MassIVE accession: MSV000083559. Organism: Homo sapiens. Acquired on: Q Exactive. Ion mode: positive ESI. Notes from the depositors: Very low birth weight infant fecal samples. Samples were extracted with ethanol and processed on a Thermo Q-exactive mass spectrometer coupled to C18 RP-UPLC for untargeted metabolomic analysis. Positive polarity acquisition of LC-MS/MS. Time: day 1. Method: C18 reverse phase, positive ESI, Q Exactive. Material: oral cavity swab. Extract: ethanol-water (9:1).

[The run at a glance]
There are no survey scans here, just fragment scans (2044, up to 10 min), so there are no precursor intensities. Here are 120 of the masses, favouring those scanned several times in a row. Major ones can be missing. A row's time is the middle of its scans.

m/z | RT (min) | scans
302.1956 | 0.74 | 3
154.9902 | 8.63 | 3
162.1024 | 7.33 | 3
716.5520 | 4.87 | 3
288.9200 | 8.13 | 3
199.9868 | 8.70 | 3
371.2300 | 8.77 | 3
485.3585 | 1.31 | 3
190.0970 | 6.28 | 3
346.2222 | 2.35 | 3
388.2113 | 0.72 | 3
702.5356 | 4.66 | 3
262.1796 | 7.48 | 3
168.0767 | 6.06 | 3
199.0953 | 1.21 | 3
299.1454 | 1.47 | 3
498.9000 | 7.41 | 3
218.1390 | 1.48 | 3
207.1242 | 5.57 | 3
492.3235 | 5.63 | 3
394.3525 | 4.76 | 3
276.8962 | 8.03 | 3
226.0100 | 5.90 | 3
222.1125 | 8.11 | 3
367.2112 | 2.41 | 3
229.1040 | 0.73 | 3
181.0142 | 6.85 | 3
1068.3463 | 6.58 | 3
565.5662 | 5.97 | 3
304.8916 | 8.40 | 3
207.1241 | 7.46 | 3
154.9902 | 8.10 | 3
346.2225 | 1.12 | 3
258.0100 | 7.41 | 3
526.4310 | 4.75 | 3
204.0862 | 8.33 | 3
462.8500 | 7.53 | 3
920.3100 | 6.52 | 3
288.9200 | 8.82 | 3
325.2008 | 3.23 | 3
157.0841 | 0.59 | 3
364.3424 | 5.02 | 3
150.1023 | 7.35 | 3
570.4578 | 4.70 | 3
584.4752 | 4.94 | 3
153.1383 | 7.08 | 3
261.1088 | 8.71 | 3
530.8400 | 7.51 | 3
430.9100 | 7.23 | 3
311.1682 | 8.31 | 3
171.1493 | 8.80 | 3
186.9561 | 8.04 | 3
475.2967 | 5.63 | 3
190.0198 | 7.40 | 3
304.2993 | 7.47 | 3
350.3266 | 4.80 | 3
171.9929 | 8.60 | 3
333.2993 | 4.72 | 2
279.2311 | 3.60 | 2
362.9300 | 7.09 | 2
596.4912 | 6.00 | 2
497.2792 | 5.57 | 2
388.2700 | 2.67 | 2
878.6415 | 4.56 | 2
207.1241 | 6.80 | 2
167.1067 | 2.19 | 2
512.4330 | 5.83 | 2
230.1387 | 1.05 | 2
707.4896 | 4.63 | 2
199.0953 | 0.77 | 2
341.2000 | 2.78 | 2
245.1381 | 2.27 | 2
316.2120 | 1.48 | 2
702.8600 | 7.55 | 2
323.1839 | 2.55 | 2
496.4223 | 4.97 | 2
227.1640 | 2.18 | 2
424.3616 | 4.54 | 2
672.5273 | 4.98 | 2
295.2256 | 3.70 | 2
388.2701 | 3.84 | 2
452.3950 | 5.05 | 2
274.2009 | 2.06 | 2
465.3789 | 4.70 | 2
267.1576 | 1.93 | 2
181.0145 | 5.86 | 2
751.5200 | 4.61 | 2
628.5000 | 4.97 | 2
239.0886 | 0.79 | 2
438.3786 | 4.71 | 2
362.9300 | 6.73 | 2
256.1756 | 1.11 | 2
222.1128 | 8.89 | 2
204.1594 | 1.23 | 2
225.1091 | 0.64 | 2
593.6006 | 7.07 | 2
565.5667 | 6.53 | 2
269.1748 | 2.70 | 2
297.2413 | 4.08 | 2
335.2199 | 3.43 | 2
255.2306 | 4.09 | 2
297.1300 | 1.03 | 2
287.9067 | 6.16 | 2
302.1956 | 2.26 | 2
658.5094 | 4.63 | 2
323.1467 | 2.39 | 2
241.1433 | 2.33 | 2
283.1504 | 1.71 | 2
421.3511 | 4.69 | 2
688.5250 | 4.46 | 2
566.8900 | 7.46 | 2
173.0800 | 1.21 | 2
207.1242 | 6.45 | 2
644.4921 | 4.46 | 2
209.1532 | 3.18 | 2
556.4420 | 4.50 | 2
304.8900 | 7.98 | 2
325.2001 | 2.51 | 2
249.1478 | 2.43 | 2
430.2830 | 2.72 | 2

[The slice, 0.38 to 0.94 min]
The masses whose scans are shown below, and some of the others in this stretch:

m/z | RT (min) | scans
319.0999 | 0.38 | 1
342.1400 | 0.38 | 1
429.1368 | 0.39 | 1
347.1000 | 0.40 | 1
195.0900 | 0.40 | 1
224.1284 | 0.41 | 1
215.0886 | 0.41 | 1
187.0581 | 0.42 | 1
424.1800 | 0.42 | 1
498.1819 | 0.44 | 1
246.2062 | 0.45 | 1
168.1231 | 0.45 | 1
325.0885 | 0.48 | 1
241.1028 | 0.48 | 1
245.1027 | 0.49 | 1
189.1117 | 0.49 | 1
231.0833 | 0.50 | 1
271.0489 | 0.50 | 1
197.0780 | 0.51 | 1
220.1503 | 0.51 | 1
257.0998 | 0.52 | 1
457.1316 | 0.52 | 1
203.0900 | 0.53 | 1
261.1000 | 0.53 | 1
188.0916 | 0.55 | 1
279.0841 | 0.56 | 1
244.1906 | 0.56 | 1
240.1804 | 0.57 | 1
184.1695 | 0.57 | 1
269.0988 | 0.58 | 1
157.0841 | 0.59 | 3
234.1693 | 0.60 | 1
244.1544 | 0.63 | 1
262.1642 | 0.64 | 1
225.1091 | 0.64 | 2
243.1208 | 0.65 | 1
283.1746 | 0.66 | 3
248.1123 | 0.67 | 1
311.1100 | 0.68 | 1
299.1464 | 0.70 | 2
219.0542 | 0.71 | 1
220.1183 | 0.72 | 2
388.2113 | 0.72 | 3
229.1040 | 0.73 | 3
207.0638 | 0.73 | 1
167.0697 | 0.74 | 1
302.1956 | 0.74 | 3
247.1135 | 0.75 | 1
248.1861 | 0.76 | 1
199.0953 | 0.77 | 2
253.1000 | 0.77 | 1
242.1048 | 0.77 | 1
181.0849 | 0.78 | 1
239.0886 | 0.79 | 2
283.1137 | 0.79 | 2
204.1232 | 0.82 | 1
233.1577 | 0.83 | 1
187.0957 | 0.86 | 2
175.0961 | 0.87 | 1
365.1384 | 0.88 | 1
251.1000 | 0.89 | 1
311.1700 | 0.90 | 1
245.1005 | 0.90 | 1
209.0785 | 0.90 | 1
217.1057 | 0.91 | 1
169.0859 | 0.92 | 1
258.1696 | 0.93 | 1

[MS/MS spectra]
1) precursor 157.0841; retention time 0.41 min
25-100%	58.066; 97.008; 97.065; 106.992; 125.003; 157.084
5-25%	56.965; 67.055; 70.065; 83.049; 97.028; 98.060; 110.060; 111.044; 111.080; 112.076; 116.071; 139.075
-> Small ions: 116.071 C5H10NO2+, 110.060 C6H8NO+.

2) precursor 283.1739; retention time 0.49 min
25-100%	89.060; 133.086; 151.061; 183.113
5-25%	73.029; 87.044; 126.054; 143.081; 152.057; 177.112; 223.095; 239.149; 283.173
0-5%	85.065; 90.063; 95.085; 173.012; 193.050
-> [M+H]+ of C12H26O7; best candidate, uncertain: Hexaethylene glycol, OCCOCCOCCOCCOCCOCCO. Estimated probability 0.61.
Chance of each structure for C12H26O7 [M+H]+:
- Hexaethylene glycol, OCCOCCOCCOCCOCCOCCO (0.61)
- something else (0.39)
Fragment ions:
- 73.029 = C3H5O2+
- 87.044 = C4H7O2+
- 89.060 = C4H9O2+ (C8H18O5 lost)
- 95.085 = C7H11+
- 133.086 = C6H13O3+ (C6H14O4 lost)
- 177.112 = C8H17O4+ (C4H10O3 lost)
- 239.149 = C10H23O6+ (C2H4O lost)
- 283.173 = C12H27O7+ (precursor)

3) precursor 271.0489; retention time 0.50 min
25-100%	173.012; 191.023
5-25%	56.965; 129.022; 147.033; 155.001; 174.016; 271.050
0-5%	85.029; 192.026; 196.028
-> Likely metal adduct ion. Estimated probability 0.67.

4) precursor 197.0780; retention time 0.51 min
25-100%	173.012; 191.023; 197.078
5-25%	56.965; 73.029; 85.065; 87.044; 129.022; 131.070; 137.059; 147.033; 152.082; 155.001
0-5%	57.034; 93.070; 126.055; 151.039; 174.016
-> Best ion formula, uncertain: C8H14NaO4+. A better scan would help confirm this.

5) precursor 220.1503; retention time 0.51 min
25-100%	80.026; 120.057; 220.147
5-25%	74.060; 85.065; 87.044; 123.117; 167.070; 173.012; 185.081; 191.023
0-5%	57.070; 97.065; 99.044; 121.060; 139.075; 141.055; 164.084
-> Not annotated.

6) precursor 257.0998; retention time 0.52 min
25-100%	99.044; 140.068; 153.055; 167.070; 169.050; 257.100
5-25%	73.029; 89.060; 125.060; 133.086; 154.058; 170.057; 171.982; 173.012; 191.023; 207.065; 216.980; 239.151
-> Small ions: 89.060 C4H9O2+, 73.029 C3H5O2+. Commonly read as 89.060 (polyethylene glycol unit), though other structures fit.

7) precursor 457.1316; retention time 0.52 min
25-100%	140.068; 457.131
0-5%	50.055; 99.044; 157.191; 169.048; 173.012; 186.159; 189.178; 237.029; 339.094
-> Composition C18H26NaO12+; not identified further. Another ion of the same compound would help confirm this.

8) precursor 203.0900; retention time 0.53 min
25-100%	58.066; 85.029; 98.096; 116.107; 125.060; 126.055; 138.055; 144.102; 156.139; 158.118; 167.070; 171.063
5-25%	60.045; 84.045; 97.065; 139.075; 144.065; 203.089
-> Precursor loses CH4O to 171.063, 2 H2O to 167.070, CH2O2 + H2O to 139.075. Small ions: 144.065 C6H10NO3+, 98.096 C6H12N+, 85.029 C4H5O2+, 84.045 C4H6NO+, 60.045 C2H6NO+, 58.066 C3H8N+. Commonly read as 84.045 (glutamate or glutamine fragment), though other structures fit.

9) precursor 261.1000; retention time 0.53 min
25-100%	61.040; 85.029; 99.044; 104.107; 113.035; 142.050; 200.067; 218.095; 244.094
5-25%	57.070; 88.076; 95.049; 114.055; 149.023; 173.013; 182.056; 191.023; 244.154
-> Precursor loses HNCO to 218.095. Small ions: 142.050 C6H8NO3+, 114.055 C5H8NO2+, 113.035 C4H5N2O2+, 104.107 C5H14NO+, 88.076 C4H10NO+, 85.029 C4H5O2+, 57.070 C4H9+. Commonly read as 104.107 (choline), though other structures fit.

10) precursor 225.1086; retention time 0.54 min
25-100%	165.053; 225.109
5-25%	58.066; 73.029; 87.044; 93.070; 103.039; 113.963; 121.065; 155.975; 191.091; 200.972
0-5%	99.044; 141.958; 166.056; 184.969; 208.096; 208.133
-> C10H18NaO4+; most likely C10H18O4 as [M+Na]+. No structure assigned. Estimated probability 0.81.
Fragment ions:
- 73.029 = C3H5O2+ (C7H13NaO2 lost)
- 87.044 = C4H7O2+ (C6H11NaO2 lost)
- 93.070 = C7H9+
- 99.044 = C5H7O2+ (C5H11NaO2 lost)
- 103.039 = C4H7O3+ (C6H11NaO lost)
- 121.065 = C8H9O+
- 165.053 = C7H10NaO3+ (C3H8O lost)
- 225.109 = C10H18NaO4+ (precursor)

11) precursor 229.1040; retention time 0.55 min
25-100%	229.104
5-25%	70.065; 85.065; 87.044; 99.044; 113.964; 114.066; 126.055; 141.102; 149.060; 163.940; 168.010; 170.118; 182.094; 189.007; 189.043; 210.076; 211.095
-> Precursor loses H2O to 211.095. Small ions: 87.044 C4H7O2+.

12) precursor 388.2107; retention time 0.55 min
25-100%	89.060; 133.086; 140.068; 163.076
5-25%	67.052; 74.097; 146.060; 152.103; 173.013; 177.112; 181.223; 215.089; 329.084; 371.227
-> Best ion formula, uncertain: C22H30NO5+. A better scan would help confirm this. Estimated probability 0.77.
Fragment ions:
- 74.097 = C4H12N+
- 146.060 = C9H8NO+
- 163.076 = C10H11O2+

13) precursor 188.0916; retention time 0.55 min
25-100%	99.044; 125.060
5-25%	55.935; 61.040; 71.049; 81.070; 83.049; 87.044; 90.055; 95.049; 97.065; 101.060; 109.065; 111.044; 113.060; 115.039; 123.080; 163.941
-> [M+H]+ of C8H13NO4; best candidate, uncertain: 2-(4-oxopentanoylamino)propanoic acid, CC(=O)CCC(=O)NC(C)C(=O)O. Estimated probability 0.60.
Chance of each structure for C8H13NO4 [M+H]+:
- 2-(4-oxopentanoylamino)propanoic acid, CC(=O)CCC(=O)NC(C)C(=O)O (0.60)
- something else (0.40)
Fragment ions:
- 71.049 = C4H7O+ (C4H7NO3 lost)
- 81.070 = C6H9+ (C2H5NO4 lost)
- 83.049 = C5H7O+ (C3H7NO3 lost)
- 87.044 = C4H7O2+ (C4H7NO2 lost)
- 90.055 = C3H8NO2+ (C5H6O2 lost)
- 95.049 = C6H7O+ (C2H7NO3 lost)
- 97.065 = C6H9O+ (C2H5NO3 lost)
- 99.044 = C5H7O2+ (C3H7NO2 lost)
- 101.060 = C5H9O2+ (C3H5NO2 lost)
- 109.065 = C7H9O+ (CH5NO3 lost)
- 111.044 = C6H7O2+ (C2H7NO2 lost)
- 113.060 = C6H9O2+ (C2H5NO2 lost)
- 115.039 = C5H7O3+ (C3H7NO lost)
- 125.060 = C7H9O2+ (CH5NO2 lost)

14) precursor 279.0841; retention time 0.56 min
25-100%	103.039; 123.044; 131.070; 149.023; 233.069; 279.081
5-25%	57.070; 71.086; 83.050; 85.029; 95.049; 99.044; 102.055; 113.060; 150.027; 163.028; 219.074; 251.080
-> Small ions: 103.039 C4H7O3+, 102.055 C4H8NO2+, 95.049 C6H7O+, 85.029 C4H5O2+, 83.050 C5H7O+, 71.086 C5H11+, 57.070 C4H9+.

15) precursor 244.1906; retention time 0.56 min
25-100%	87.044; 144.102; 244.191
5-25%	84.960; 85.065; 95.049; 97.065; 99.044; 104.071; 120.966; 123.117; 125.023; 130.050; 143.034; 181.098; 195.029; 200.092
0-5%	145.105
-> C13H26NO3+; most likely C13H25NO3 as [M+H]+. No structure assigned. Estimated probability 0.80.
Fragment ions:
- 85.065 = C5H9O+ (C8H17NO2 lost)
- 87.044 = C4H7O2+ (C9H19NO lost)
- 95.049 = C6H7O+
- 97.065 = C6H9O+ (C7H17NO2 lost)
- 99.044 = C5H7O2+ (C8H19NO lost)
- 104.071 = C4H10NO2+ (C9H16O lost)
- 123.117 = C9H15+ (C4H11NO3 lost)
- 130.050 = C5H8NO3+ (C8H18 lost)
- 144.102 = C7H14NO2+ (C6H12O lost)
- 244.191 = C13H26NO3+ (precursor)

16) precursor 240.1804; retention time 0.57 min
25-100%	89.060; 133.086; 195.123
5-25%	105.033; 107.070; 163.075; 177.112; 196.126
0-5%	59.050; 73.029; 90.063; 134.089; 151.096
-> [M+NH4]+ of C10H22O5, probably 3,6,9,12-Tetraoxatetradecan-1-ol, CCOCCOCCOCCOCCO. Estimated probability 0.73. Class: Organooxygen compounds.
Chance of each structure for C10H22O5 [M+NH4]+:
- 3,6,9,12-Tetraoxatetradecan-1-ol, CCOCCOCCOCCOCCO (0.73)
- something else (0.27)
Fragment ions:
- 89.060 = C4H9O2+
- 107.070 = C4H11O3+ (C6H15NO2 lost)
- 151.096 = C6H15O4+ (C4H11NO lost)
- 177.112 = C8H17O4+
- 195.123 = C8H19O5+ (C2H7N lost)

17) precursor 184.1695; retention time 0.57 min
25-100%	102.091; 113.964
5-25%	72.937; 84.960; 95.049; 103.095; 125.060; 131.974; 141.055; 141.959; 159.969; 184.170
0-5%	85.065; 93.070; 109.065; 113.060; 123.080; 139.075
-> C11H22NO+; most likely C11H21NO as [M+H]+. No structure assigned. Estimated probability 0.86.
Fragment ions:
- 85.065 = C5H9O+ (C6H13N lost)
- 93.070 = C7H9+
- 95.049 = C6H7O+
- 102.091 = C5H12NO+ (C6H10 lost)
- 184.170 = C11H22NO+ (precursor)

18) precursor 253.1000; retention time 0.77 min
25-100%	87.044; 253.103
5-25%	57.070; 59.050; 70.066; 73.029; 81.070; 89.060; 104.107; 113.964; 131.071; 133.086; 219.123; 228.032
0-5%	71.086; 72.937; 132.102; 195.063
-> Small ions: 89.060 C4H9O2+, 87.044 C4H7O2+, 81.070 C6H9+, 73.029 C3H5O2+, 70.066 C4H8N+, 59.050 C3H7O+, 57.070 C4H9+.

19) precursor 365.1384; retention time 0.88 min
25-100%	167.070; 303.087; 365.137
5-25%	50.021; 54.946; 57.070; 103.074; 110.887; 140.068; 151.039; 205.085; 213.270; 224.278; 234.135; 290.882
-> Best ion formula, uncertain: C20H22NaO5+. A better scan would help confirm this. Estimated probability 0.56.
Fragment ions:
- 57.070 = C4H9+
- 151.039 = C8H7O3+
- 167.070 = C9H11O3+ (C11H11NaO2 lost)
- 205.085 = C12H13O3+ (C8H9NaO2 lost)
- 365.137 = C20H22NaO5+ (precursor)

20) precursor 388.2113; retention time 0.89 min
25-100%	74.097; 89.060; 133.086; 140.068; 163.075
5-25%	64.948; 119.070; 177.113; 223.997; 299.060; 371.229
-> Best ion formula, uncertain: C22H30NO5+. A better scan would help confirm this. Estimated probability 0.75.
Fragment ions:
- 74.097 = C4H12N+
- 119.070 = C5H11O3+
- 163.075 = C10H11O2+

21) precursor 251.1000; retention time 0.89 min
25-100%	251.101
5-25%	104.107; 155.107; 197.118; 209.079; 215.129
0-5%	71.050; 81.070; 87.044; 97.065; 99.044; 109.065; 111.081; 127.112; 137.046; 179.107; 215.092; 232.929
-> C10H16N2NaO4+; most likely C10H16N2O4 as [M+Na]+. No structure assigned. Another ion of the same compound would help confirm this. Estimated probability 0.71.
Fragment ions:
- 71.050 = C4H7O+ (C6H9N2NaO3 lost)
- 81.070 = C6H9+ (C4H7N2NaO4 lost)
- 87.044 = C4H7O2+ (C6H9N2NaO2 lost)
- 97.065 = C6H9O+ (C4H7N2NaO3 lost)
- 99.044 = C5H7O2+ (C5H9N2NaO2 lost)
- 104.107 = C5H14NO+ (C5H2NNaO3 lost)
- 109.065 = C7H9O+ (C3H7N2NaO3 lost)
- 111.081 = C7H11O+ (C3H5N2NaO3 lost)
- 127.112 = C8H15O+ (C2HN2NaO3 lost)
- 137.046 = C7H7NO2+•
- 155.107 = C9H15O2+ (CHN2NaO2 lost)
- 209.079 = C9H14NaO4+ (CH2N2 lost)
- 251.101 = C10H16N2NaO4+ (precursor)

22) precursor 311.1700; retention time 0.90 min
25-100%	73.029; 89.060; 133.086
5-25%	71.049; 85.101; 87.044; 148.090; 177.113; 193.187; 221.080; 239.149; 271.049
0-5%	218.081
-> Tentatively O=COCCOCCOCCOCCOCCOCCO or a related isomer (C13H26O8, [M+H]+). Estimated probability 0.52. Class: Carboxylic acids and derivatives.
Chance of each structure for C13H26O8 [M+H]+:
- O=COCCOCCOCCOCCOCCOCCO (0.41)
- O=C(O)CCOCCOCCOCCOCCOCCO (0.03)
- something else (0.56)
Fragment ions:
- 71.049 = C4H7O+
- 73.029 = C3H5O2+
- 85.101 = C6H13+
- 87.044 = C4H7O2+
- 89.060 = C4H9O2+
- 133.086 = C6H13O3+ (C7H14O5 lost)
- 177.113 = C8H17O4+ (C5H10O4 lost)
- 239.149 = C10H23O6+ (C3H4O2 lost)

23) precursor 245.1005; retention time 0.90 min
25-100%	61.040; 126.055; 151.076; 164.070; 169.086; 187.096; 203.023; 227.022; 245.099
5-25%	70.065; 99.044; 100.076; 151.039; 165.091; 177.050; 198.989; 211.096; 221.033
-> Precursor loses C6H10O4 to 99.044. Small ions: 100.076 C5H10NO+, 70.065 C4H8N+. Commonly read as 70.065 (proline immonium), though other structures fit.

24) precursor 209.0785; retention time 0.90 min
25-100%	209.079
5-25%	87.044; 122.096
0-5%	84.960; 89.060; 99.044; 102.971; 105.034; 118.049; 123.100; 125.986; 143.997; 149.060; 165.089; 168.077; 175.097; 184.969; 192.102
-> Precursor loses CO2 to 165.089. Small ions: 89.060 C4H9O2+, 87.044 C4H7O2+.

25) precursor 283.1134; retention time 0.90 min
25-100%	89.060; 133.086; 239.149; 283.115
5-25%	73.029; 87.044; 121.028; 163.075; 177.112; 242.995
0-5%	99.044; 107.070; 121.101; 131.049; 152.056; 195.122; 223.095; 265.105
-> Best ion formula, uncertain: C12H20NaO6+. Estimated probability 0.52.
Fragment ions:
- 73.029 = C3H5O2+
- 87.044 = C4H7O2+ (C8H13NaO4 lost)
- 89.060 = C4H9O2+ (C8H11NaO4 lost)
- 121.028 = C7H5O2+
- 133.086 = C6H13O3+ (C6H7NaO3 lost)
- 163.075 = C10H11O2+
- 177.112 = C8H17O4+ (C4H3NaO2 lost)
- 283.115 = C12H20NaO6+ (precursor)

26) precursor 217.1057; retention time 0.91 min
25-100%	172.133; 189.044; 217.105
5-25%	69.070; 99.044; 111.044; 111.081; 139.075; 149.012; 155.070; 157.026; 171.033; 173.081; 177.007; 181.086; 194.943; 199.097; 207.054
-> Best ion formula, uncertain: C9H14N4NaO+. A better scan would help confirm this. Some main peaks are unassigned, so the spectrum may be mixed.

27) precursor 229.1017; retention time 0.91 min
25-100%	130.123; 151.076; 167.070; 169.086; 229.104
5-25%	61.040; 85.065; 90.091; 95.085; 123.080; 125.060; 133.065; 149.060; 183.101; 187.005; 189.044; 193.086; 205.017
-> Small ions: 95.085 C7H11+, 90.091 C4H12NO+.

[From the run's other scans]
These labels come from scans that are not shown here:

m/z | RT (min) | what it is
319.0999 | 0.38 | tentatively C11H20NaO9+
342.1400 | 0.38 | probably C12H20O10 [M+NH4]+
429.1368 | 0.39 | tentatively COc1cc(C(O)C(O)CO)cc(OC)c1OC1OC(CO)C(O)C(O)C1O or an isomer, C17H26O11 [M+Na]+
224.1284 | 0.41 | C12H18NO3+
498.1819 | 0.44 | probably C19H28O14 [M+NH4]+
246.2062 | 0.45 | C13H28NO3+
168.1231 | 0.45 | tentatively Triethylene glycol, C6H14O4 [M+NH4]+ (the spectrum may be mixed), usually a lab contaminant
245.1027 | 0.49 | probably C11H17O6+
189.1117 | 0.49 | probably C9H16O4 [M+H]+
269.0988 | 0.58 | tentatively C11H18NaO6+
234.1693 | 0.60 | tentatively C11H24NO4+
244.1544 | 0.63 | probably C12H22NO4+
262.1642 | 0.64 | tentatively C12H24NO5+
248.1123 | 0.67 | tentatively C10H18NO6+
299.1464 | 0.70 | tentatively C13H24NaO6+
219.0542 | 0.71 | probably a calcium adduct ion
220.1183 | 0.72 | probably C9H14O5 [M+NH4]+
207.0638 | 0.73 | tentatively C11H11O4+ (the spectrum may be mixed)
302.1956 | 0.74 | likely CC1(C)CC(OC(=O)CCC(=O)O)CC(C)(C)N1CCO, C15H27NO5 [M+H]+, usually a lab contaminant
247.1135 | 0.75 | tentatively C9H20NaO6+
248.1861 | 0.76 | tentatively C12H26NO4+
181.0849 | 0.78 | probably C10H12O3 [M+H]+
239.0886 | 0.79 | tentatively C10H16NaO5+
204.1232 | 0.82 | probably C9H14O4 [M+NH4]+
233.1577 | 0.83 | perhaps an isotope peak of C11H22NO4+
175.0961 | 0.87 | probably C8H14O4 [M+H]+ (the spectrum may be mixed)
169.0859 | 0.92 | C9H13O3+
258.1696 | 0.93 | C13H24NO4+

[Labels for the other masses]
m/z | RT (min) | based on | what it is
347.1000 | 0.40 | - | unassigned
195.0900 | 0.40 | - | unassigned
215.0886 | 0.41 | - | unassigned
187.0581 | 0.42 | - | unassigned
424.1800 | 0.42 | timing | probably [M+NH4]+ of the molecule that gives 429.1368 (C17H26O11)
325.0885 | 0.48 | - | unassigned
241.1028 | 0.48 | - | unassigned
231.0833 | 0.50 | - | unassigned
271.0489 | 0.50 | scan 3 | probably a metal adduct ion
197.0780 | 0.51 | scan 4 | tentatively C8H14NaO4+
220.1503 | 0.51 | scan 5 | unassigned
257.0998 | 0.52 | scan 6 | unassigned
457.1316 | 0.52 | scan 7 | probably C18H26NaO12+
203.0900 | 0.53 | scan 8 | unassigned
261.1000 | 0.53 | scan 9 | unassigned
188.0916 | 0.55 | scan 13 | tentatively 2-(4-oxopentanoylamino)propanoic acid, C8H13NO4 [M+H]+
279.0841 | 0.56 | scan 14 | unassigned
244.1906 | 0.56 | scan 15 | probably C13H25NO3 [M+H]+
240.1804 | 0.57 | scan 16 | likely 3,6,9,12-Tetraoxatetradecan-1-ol, C10H22O5 [M+NH4]+, usually a lab contaminant
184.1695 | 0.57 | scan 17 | probably C11H21NO [M+H]+
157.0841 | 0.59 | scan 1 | unassigned
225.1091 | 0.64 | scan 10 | probably C10H18O4 [M+Na]+
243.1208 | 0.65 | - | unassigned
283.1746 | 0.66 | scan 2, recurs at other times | tentatively Hexaethylene glycol, C12H26O7 [M+H]+, usually a lab contaminant (perhaps background, or a peak's tail)
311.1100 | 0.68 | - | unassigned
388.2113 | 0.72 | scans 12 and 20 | tentatively C22H30NO5+
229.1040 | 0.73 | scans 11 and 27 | unassigned
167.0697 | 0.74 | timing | probably [M+H-2H2O]+ of the molecule that gives 220.1183 (C9H14O5)
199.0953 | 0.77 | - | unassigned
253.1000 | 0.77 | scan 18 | unassigned
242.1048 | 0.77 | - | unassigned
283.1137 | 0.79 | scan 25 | tentatively C12H20NaO6+
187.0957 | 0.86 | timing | probably [M+H]+ of the molecule that gives 204.1232 (C9H14O4)
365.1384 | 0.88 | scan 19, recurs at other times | tentatively C20H22NaO5+ (perhaps background, or a peak's tail)
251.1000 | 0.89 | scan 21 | probably C10H16N2O4 [M+Na]+
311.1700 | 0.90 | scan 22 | tentatively O=COCCOCCOCCOCCOCCOCCO or an isomer, C13H26O8 [M+H]+, usually a lab contaminant
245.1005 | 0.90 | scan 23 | unassigned
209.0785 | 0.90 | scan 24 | unassigned
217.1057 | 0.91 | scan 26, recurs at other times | tentatively C9H14N4NaO+ (the spectrum may be mixed) (perhaps background, or a peak's tail)

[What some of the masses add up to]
- At 0.39 min, 2 masses probably come from one molecule, tentatively COc1cc(C(O)C(O)CO)cc(OC)c1OC1OC(CO)C(O)C(O)C1O or an isomer (C17H26O11): 429.1368 [M+Na]+ and 424.1800 [M+NH4]+.
- At 0.72 min, 2 masses probably come from one molecule, C9H14O5: 220.1183 [M+NH4]+ and 167.0697 [M+H-2H2O]+.
- At 0.82 min, 2 masses probably come from one molecule, C9H14O4: 204.1232 [M+NH4]+ and 187.0957 [M+H]+.